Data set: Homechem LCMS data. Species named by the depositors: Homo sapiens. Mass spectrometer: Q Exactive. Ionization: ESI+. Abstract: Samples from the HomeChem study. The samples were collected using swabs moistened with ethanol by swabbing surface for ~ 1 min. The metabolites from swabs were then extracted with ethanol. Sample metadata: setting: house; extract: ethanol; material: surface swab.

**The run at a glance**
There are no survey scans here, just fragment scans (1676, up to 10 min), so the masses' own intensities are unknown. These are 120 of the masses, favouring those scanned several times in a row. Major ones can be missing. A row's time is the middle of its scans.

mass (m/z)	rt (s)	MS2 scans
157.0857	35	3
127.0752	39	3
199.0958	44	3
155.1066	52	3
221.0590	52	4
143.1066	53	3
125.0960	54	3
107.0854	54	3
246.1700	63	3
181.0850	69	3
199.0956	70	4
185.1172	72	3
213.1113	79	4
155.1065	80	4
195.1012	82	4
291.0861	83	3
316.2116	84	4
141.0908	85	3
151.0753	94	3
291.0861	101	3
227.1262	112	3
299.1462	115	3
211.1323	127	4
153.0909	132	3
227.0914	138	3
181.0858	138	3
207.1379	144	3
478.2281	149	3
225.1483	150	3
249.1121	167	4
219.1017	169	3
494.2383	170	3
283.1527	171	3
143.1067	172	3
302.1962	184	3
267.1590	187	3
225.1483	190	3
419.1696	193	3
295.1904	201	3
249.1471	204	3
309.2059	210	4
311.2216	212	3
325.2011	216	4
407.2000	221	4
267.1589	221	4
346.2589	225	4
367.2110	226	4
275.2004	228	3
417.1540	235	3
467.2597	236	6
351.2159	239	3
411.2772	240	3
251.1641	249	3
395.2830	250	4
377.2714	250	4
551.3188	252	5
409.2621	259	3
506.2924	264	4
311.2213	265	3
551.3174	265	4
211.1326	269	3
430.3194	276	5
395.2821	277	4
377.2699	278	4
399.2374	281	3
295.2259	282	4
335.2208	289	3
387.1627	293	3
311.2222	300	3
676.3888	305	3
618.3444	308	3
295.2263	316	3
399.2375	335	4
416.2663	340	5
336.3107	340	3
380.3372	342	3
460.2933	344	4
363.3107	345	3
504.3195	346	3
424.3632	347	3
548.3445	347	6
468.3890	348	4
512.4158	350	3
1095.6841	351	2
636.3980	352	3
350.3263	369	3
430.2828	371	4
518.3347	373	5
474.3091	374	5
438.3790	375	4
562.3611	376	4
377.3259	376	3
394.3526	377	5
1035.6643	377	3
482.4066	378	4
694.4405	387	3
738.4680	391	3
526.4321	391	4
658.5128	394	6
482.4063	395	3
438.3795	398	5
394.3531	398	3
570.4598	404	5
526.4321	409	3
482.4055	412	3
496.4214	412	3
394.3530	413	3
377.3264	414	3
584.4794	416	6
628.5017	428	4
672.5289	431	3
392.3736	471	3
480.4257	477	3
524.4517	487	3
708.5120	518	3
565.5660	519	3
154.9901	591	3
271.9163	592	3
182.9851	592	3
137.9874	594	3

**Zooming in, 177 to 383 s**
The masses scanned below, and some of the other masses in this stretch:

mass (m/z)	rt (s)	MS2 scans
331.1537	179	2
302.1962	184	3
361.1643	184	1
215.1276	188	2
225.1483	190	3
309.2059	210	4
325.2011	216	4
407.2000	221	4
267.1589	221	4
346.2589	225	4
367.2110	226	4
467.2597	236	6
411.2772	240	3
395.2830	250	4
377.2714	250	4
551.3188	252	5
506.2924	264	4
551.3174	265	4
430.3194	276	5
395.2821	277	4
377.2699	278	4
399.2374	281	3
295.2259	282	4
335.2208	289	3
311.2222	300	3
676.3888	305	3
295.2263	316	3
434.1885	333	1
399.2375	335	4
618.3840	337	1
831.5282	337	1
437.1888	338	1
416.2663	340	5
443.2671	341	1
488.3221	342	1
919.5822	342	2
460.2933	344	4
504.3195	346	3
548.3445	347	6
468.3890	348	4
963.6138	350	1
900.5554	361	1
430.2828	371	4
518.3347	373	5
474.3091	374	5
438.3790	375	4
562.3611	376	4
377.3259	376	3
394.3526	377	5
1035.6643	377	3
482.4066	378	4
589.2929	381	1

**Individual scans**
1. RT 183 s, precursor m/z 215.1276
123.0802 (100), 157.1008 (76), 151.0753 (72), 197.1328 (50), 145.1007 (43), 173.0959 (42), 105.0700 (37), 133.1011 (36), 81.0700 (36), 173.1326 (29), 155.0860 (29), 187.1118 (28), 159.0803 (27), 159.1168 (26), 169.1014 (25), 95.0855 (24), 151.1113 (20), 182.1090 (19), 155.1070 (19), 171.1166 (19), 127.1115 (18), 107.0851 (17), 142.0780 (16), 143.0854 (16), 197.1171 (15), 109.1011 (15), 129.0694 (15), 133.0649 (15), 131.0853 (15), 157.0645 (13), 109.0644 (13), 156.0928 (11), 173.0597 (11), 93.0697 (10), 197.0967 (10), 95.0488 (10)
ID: C11H19O4+; most likely C11H18O4 as [M+H]+. No structure assigned. (p = 0.91).
Annotated peaks:
- 197.1171: C11H17O3+ (H2O lost)
- 155.1070: C9H15O2+ (C2H4O2 lost)
- 151.1113: C10H15O+ (CH2O2 + H2O lost)
- 151.0753: C9H11O2+
- 143.0854: C11H11+
- 142.0780: C11H10+•
- 133.1011: C10H13+
- 133.0649: C9H9O+
- 131.0853: C10H11+
- 129.0694: C10H9+
- 127.1115: C8H15O+ (C3H4O3 lost)
- 123.0802: C8H11O+ (C3H8O3 lost)
- 109.1011: C8H13+
- 109.0644: C7H9O+
- 107.0851: C8H11+
- 105.0700: C8H9+
- 95.0855: C7H11+
- 95.0488: C6H7O+
- 93.0697: C7H9+
- 81.0700: C6H9+

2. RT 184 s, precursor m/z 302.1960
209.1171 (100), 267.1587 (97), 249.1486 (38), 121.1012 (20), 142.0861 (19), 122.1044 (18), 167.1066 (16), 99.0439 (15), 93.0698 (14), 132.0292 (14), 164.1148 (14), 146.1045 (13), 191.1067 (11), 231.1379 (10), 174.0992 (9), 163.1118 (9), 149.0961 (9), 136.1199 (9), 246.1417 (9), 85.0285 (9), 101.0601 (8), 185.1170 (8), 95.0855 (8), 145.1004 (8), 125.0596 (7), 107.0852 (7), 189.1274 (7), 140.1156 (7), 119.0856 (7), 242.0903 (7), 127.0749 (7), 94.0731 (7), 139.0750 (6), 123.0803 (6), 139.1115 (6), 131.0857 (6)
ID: C15H28NO5+; most likely C15H24O5 as [M+NH4]+. No structure assigned. (p = 0.97).
Annotated peaks:
- 267.1587: C15H23O4+ (H2O + NH3 lost)
- 249.1486: C15H21O3+ (2 H2O + NH3 lost)
- 231.1379: C15H19O2+
- 209.1171: C12H17O3+
- 191.1067: C12H15O2+
- 189.1274: C13H17O+
- 185.1170: C10H17O3+
- 167.1066: C10H15O2+
- 163.1118: C11H15O+
- 149.0961: C10H13O+
- 145.1004: C11H13+
- 139.1115: C9H15O+
- 139.0750: C8H11O2+
- 131.0857: C10H11+
- 127.0749: C7H11O2+
- 125.0596: C7H9O2+
- 123.0803: C8H11O+
- 121.1012: C9H13+
- 119.0856: C9H11+
- 107.0852: C8H11+
- 101.0601: C5H9O2+
- 99.0439: C5H7O2+
- 95.0855: C7H11+
- 93.0698: C7H9+
- 85.0285: C4H5O2+

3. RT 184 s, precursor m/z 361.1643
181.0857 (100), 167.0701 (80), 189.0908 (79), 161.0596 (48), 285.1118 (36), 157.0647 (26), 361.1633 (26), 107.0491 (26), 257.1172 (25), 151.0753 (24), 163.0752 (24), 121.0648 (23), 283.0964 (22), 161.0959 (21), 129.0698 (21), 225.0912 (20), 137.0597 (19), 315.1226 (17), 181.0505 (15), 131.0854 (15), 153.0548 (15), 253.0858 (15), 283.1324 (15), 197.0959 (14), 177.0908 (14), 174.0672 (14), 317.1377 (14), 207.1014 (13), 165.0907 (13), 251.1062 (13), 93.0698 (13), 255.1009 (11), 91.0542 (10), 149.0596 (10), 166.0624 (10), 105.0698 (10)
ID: Ion formula C20H25O6+; adduct and structure open. (p = 1.00).
Annotated peaks:
- 361.1633: precursor
- 317.1377: C18H21O5+ (C2H4O lost)
- 315.1226: C18H19O5+ (C2H6O lost)
- 285.1118: C17H17O4+ (C3H8O2 lost)
- 283.1324: C18H19O3+ (C2H6O3 lost)
- 283.0964: C17H15O4+
- 257.1172: C16H17O3+
- 255.1009: C16H15O3+
- 251.1062: C17H15O2+
- 225.0912: C15H13O2+
- 207.1014: C12H15O3+
- 197.0959: C14H13O+
- 189.0908: C12H13O2+
- 181.0857: C10H13O3+
- 177.0908: C11H13O2+
- 174.0672: C11H10O2+•
- 167.0701: C9H11O3+
- 165.0907: C10H13O2+
- 163.0752: C10H11O2+
- 161.0959: C11H13O+
- 161.0596: C10H9O2+
- 157.0647: C11H9O+
- 153.0548: C8H9O3+
- 151.0753: C9H11O2+
- 149.0596: C9H9O2+
- 137.0597: C8H9O2+
- 131.0854: C10H11+
- 129.0698: C10H9+
- 121.0648: C8H9O+
- 107.0491: C7H7O+
- 105.0698: C8H9+
- 93.0698: C7H9+
- 91.0542: C7H7+

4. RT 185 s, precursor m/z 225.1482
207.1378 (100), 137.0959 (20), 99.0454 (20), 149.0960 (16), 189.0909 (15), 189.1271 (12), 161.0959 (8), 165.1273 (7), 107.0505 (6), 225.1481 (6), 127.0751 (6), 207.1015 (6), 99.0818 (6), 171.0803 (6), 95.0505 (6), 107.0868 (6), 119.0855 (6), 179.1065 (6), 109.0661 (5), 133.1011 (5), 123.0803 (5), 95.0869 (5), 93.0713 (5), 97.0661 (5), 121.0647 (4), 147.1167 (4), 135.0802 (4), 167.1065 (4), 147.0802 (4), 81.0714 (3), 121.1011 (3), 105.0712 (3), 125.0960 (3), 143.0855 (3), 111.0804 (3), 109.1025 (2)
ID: C13H21O3+; most likely C13H20O3 as [M+H]+. No structure assigned. (p = 0.93).
Annotated peaks:
- 225.1481: precursor
- 207.1378: C13H19O2+ (H2O lost)
- 189.1271: C13H17O+ (2 H2O lost)
- 179.1065: C11H15O2+ (C2H6O lost)
- 165.1273: C11H17O+ (C2H4O2 lost)
- 161.0959: C11H13O+
- 149.0960: C10H13O+ (C3H8O2 lost)
- 147.1167: C11H15+ (C2H6O3 lost)
- 137.0959: C9H13O+ (C4H8O2 lost)
- 135.0802: C9H11O+ (C4H10O2 lost)
- 133.1011: C10H13+ (C3H8O3 lost)
- 127.0751: C7H11O2+ (C6H10O lost)
- 123.0803: C8H11O+
- 121.0647: C8H9O+
- 119.0855: C9H11+

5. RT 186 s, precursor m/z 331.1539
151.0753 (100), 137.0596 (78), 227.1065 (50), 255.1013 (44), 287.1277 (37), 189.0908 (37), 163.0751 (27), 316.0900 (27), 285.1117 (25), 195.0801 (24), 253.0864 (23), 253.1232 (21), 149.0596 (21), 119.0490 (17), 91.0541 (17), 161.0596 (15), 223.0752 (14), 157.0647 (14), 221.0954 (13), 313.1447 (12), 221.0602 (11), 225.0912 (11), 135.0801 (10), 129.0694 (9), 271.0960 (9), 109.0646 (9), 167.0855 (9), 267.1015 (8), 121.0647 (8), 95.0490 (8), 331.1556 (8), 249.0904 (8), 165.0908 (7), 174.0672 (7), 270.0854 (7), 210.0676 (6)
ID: Ion formula C19H23O5+; adduct and structure open. (p = 1.00).
Annotated peaks:
- 331.1556: precursor
- 313.1447: C19H21O4+ (H2O lost)
- 287.1277: C17H19O4+ (C2H4O lost)
- 285.1117: C17H17O4+ (C2H6O lost)
- 271.0960: C16H15O4+ (C3H8O lost)
- 267.1015: C17H15O3+
- 255.1013: C16H15O3+ (C3H8O2 lost)
- 253.1232: C17H17O2+ (C2H6O3 lost)
- 253.0864: C16H13O3+
- 249.0904: C17H13O2+
- 227.1065: C15H15O2+
- 225.0912: C15H13O2+
- 221.0954: C16H13O+
- 195.0801: C14H11O+
- 189.0908: C12H13O2+
- 167.0855: C13H11+
- 165.0908: C10H13O2+
- 163.0751: C10H11O2+
- 161.0596: C10H9O2+
- 157.0647: C11H9O+
- 151.0753: C9H11O2+
- 149.0596: C9H9O2+
- 137.0596: C8H9O2+
- 135.0801: C9H11O+
- 129.0694: C10H9+
- 121.0647: C8H9O+
- 119.0490: C8H7O+
- 109.0646: C7H9O+
- 95.0490: C6H7O+
- 91.0541: C7H7+

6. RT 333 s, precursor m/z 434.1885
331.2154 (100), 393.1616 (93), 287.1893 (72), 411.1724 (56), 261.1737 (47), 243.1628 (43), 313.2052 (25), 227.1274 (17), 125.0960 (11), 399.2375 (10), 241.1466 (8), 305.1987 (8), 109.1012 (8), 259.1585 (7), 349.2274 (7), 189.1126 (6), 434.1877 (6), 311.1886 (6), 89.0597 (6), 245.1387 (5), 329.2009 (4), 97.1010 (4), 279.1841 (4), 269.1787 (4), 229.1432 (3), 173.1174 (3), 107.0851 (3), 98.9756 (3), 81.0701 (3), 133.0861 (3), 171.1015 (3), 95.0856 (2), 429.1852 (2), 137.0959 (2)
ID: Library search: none. Formula: undetermined. By mass alone: 125.0960 C8H13O+, 109.1012 C8H13+, 89.0597 C4H9O2+.

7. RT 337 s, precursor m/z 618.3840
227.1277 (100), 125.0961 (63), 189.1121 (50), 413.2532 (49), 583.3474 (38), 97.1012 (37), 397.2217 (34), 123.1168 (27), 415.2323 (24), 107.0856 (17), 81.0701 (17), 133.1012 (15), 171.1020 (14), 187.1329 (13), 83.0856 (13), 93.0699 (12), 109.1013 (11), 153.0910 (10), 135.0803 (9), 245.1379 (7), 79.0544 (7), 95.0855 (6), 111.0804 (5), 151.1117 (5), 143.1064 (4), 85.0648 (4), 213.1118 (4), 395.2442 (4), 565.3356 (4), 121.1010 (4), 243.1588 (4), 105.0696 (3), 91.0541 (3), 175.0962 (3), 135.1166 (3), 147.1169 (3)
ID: Best ion formula, uncertain: C31H56NO11+.
Annotated peaks:
- 583.3474: C31H51O10+ (H2O + NH3 lost)
- 415.2323: C21H35O8+
- 413.2532: C22H37O7+
- 397.2217: C21H33O7+
- 395.2442: C22H35O6+
- 245.1379: C12H21O5+
- 227.1277: C12H19O4+
- 213.1118: C11H17O4+
- 189.1121: C9H17O4+
- 187.1329: C10H19O3+
- 171.1020: C9H15O3+
- 153.0910: C9H13O2+
- 151.1117: C10H15O+
- 143.1064: C8H15O2+
- 135.0803: C9H11O+
- 133.1012: C10H13+
- 125.0961: C8H13O+
- 123.1168: C9H15+
- 111.0804: C7H11O+
- 109.1013: C8H13+
- 107.0856: C8H11+
- 97.1012: C7H13+
- 95.0855: C7H11+
- 93.0699: C7H9+
- 85.0648: C5H9O+
- 83.0856: C6H11+
- 81.0701: C6H9+
- 79.0544: C6H7+

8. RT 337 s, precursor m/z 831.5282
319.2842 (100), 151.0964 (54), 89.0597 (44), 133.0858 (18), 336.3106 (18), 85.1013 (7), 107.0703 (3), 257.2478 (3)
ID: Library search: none. Formula: undetermined. By mass alone: 133.0858 C6H13O3+, 89.0597 C4H9O2+, 85.1013 C6H13+. Commonly read as 133.0858 (polyethylene glycol unit), 89.0597 (polyethylene glycol unit), though other structures fit.

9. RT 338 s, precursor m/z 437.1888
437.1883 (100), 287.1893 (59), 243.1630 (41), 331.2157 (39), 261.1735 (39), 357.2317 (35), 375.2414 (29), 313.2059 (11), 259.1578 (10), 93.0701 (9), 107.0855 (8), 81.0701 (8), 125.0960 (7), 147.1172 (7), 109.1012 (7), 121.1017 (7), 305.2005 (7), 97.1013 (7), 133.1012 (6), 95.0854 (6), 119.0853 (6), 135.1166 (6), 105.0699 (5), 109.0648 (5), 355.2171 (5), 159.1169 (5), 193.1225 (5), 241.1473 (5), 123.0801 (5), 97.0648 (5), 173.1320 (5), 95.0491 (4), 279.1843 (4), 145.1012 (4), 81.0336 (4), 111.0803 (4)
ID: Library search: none. Formula: undetermined. Precursor loses SO3 to 357.2317. By mass alone: 173.1320 C13H17+, 159.1169 C12H15+, 147.1172 C11H15+, 145.1012 C11H13+, 135.1166 C10H15+, 133.1012 C10H13+, 125.0960 C8H13O+, 121.1017 C9H13+, 119.0853 C9H11+, 111.0803 C7H11O+, 109.1012 C8H13+, 109.0648 C7H9O+, 107.0855 C8H11+, 105.0699 C8H9+, 97.1013 C7H13+, 97.0648 C6H9O+, 95.0854 C7H11+, 95.0491 C6H7O+, 93.0701 C7H9+, 81.0701 C6H9+, 81.0336 C5H5O+.

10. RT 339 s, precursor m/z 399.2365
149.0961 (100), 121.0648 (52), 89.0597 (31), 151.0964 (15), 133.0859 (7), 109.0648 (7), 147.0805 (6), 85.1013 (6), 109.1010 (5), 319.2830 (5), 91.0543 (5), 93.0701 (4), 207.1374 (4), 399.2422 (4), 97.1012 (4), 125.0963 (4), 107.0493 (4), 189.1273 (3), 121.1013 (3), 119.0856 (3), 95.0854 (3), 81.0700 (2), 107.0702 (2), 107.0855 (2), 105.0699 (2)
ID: Best ion formula, uncertain: C21H35O7+. This scan alone may not settle the call. (p = 0.79).
Annotated peaks:
- 399.2422: precursor
- 207.1374: C13H19O2+
- 151.0964: C6H15O4+
- 149.0961: C10H13O+
- 147.0805: C10H11O+
- 133.0859: C6H13O3+
- 121.0648: C8H9O+
- 109.1010: C8H13+
- 109.0648: C7H9O+
- 93.0701: C7H9+
- 91.0543: C7H7+
- 89.0597: C4H9O2+
- 85.1013: C6H13+

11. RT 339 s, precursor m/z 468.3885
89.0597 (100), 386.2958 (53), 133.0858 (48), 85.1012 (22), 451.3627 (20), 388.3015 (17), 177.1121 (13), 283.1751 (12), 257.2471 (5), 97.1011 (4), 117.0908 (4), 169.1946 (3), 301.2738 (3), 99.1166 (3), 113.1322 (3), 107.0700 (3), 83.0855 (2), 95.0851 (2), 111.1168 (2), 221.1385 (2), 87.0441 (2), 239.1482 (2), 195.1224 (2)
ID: [M+NH4]+ of C24H50O7; a weak lead is Hexaethylene glycol monododecyl ether, CCCCCCCCCCCCOCCOCCOCCOCCOCCOCCO or something close to it. (p = 0.50). Likely class: Organooxygen compounds.
Annotated peaks:
- 451.3627: C24H51O7+ (NH3 lost)
- 283.1751: C12H27O7+
- 257.2471: C16H33O2+
- 97.1011: C7H13+
- 85.1012: C6H13+

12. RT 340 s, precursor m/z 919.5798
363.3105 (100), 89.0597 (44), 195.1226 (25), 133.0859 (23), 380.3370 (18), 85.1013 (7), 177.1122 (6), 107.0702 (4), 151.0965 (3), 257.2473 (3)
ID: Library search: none. Formula: undetermined. By mass alone: 133.0859 C6H13O3+, 89.0597 C4H9O2+, 85.1013 C6H13+. Commonly read as 133.0859 (polyethylene glycol unit), 89.0597 (polyethylene glycol unit), though other structures fit.

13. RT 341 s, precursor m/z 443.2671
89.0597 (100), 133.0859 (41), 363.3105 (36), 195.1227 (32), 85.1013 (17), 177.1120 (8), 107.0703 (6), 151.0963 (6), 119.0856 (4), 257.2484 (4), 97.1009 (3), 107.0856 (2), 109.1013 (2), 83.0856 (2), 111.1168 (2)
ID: [M+H]+ of C20H42O8S; probably CCCCCCCCCCCCOCCOCCOCCOCCOS(=O)(=O)O or a near isomer. (p = 0.72). Likely class: Organic sulfuric acids and derivatives.
Annotated peaks:
- 363.3105: C20H43O5+ (SO3 lost)
- 195.1227: C8H19O5+
- 177.1120: C8H17O4+
- 151.0963: C6H15O4+
- 133.0859: C6H13O3+
- 119.0856: C9H11+
- 107.0703: C4H11O3+
- 89.0597: C4H9O2+
- 85.1013: C6H13+

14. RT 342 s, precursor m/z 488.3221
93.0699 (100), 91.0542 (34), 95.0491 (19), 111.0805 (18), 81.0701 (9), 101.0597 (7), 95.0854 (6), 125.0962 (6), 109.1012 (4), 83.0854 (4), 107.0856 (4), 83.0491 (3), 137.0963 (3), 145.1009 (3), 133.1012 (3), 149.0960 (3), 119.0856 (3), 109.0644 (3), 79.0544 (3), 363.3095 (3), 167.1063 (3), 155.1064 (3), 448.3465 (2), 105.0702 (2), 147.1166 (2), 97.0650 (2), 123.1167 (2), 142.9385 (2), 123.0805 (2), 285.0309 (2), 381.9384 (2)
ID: Best ion formula, uncertain: C25H46NO8+. This ion alone may not settle the call. (p = 0.56).
Annotated peaks:
- 125.0962: C8H13O+
- 111.0805: C7H11O+
- 109.1012: C8H13+
- 101.0597: C5H9O2+
- 95.0854: C7H11+
- 95.0491: C6H7O+
- 93.0699: C7H9+
- 91.0542: C7H7+
- 83.0854: C6H11+
- 81.0701: C6H9+

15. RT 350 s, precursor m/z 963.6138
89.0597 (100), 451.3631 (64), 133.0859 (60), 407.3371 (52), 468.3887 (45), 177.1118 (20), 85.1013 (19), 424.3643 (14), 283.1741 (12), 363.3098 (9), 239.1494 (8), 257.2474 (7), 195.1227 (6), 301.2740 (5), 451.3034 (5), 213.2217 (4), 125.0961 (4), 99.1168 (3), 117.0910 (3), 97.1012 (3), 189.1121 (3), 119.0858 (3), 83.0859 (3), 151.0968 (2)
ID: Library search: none. Formula: undetermined. By mass alone: 133.0859 C6H13O3+, 89.0597 C4H9O2+, 85.1013 C6H13+. Commonly read as 133.0859 (polyethylene glycol unit), 89.0597 (polyethylene glycol unit), though other structures fit.

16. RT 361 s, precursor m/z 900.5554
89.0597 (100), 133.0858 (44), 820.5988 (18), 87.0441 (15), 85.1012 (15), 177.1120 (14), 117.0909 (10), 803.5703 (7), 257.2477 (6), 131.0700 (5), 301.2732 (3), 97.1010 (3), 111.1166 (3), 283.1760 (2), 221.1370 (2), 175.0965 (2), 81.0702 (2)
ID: [M+NH4]+ of C40H82O18S; a weak lead is CCCCCCCCCCCCOCCOCCOCCOCCOCCOCCOCCOCCOCCOCCOCCOCCOCCOCCOS(=O)(=O)O or something close to it. (p = 0.53).
Annotated peaks:
- 803.5703: C40H83O15+ (H3NO3S lost)
- 257.2477: C16H33O2+
- 177.1120: C8H17O4+
- 133.0858: C6H13O3+
- 131.0700: C6H11O3+
- 117.0909: C6H13O2+
- 89.0597: C4H9O2+
- 87.0441: C4H7O2+
- 85.1012: C6H13+

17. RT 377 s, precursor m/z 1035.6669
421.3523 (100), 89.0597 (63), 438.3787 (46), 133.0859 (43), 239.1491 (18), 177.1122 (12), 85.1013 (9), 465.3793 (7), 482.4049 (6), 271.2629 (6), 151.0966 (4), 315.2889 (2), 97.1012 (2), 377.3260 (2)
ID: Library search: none. Formula: undetermined. By mass alone: 133.0859 C6H13O3+, 89.0597 C4H9O2+, 85.1013 C6H13+. Commonly read as 133.0859 (polyethylene glycol unit), 89.0597 (polyethylene glycol unit), though other structures fit.

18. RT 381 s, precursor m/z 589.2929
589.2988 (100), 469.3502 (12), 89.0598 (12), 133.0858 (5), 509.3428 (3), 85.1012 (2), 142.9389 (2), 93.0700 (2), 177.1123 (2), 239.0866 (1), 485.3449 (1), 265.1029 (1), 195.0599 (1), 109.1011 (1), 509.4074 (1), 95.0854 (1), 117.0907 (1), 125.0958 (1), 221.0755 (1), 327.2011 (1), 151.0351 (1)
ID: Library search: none. Formula: undetermined. By mass alone: 133.0858 C6H13O3+, 109.1011 C8H13+, 95.0854 C7H11+, 93.0700 C7H9+, 89.0598 C4H9O2+, 85.1012 C6H13+. Commonly read as 133.0858 (polyethylene glycol unit), 89.0598 (polyethylene glycol unit), though other structures fit.

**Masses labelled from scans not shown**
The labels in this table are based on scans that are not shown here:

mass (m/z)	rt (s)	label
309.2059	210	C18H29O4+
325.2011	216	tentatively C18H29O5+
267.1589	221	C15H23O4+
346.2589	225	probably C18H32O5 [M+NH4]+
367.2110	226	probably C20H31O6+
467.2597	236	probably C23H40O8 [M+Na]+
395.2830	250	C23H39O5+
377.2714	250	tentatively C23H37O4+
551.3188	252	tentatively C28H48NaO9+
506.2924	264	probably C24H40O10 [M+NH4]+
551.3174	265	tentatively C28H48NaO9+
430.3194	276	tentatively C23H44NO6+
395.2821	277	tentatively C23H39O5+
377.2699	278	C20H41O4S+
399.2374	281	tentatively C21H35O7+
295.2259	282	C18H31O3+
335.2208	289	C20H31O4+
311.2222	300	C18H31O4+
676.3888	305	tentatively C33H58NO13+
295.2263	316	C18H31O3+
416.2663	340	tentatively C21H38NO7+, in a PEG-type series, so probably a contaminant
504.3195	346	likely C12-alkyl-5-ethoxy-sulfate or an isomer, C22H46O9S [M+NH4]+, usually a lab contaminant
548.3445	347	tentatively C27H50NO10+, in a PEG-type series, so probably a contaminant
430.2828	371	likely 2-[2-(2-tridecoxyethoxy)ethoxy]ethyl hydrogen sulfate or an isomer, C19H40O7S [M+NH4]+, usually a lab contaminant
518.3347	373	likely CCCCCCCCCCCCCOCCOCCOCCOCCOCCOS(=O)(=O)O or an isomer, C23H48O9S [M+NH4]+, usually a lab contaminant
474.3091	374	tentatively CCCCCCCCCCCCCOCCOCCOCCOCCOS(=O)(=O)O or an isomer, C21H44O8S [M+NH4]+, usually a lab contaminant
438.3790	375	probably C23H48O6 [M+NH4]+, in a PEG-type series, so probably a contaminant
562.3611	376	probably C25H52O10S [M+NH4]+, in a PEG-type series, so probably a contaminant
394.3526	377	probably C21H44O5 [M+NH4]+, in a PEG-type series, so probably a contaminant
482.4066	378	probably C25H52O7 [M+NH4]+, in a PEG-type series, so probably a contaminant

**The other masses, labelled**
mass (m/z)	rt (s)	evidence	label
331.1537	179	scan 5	C19H23O5+
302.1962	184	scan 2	probably C15H24O5 [M+NH4]+
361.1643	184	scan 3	C20H25O6+
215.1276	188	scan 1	probably C11H18O4 [M+H]+
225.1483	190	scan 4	probably C13H20O3 [M+H]+
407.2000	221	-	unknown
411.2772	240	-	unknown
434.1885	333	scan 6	unknown
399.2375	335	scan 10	tentatively C21H35O7+
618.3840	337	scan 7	tentatively C31H56NO11+
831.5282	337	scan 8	unknown
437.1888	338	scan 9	unknown
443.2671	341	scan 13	likely CCCCCCCCCCCCOCCOCCOCCOCCOS(=O)(=O)O or an isomer, C20H42O8S [M+H]+, usually a lab contaminant
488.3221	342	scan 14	tentatively C25H46NO8+
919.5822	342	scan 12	unknown
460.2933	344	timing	probably [M+NH4]+ of the molecule that gives 443.2671 (likely CCCCCCCCCCCCOCCOCCOCCOCCOS(=O)(=O)O or an isomer), usually a lab contaminant
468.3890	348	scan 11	tentatively Hexaethylene glycol monododecyl ether or an isomer, C24H50O7 [M+NH4]+, usually a lab contaminant
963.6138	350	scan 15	unknown
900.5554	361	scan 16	tentatively CCCCCCCCCCCCOCCOCCOCCOCCOCCOCCOCCOCCOCCOCCOCCOCCOCCOCCOS(=O)(=O)O or an isomer, C40H82O18S [M+NH4]+, usually a lab contaminant
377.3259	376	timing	probably [M+H]+ of the molecule that gives 394.3526 (C21H44O5), in a PEG-type series, so probably a contaminant
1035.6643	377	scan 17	unknown
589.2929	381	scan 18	unknown

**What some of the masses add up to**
- At 341 s, 2 masses probably come from one molecule, likely CCCCCCCCCCCCOCCOCCOCCOCCOS(=O)(=O)O or an isomer (C20H42O8S), usually a lab contaminant: 443.2671 [M+H]+ and 460.2933 [M+NH4]+.
- At 377 s, 2 masses probably come from one molecule, C21H44O5, in a PEG-type series, so probably a contaminant: 394.3526 [M+NH4]+ and 377.3259 [M+H]+.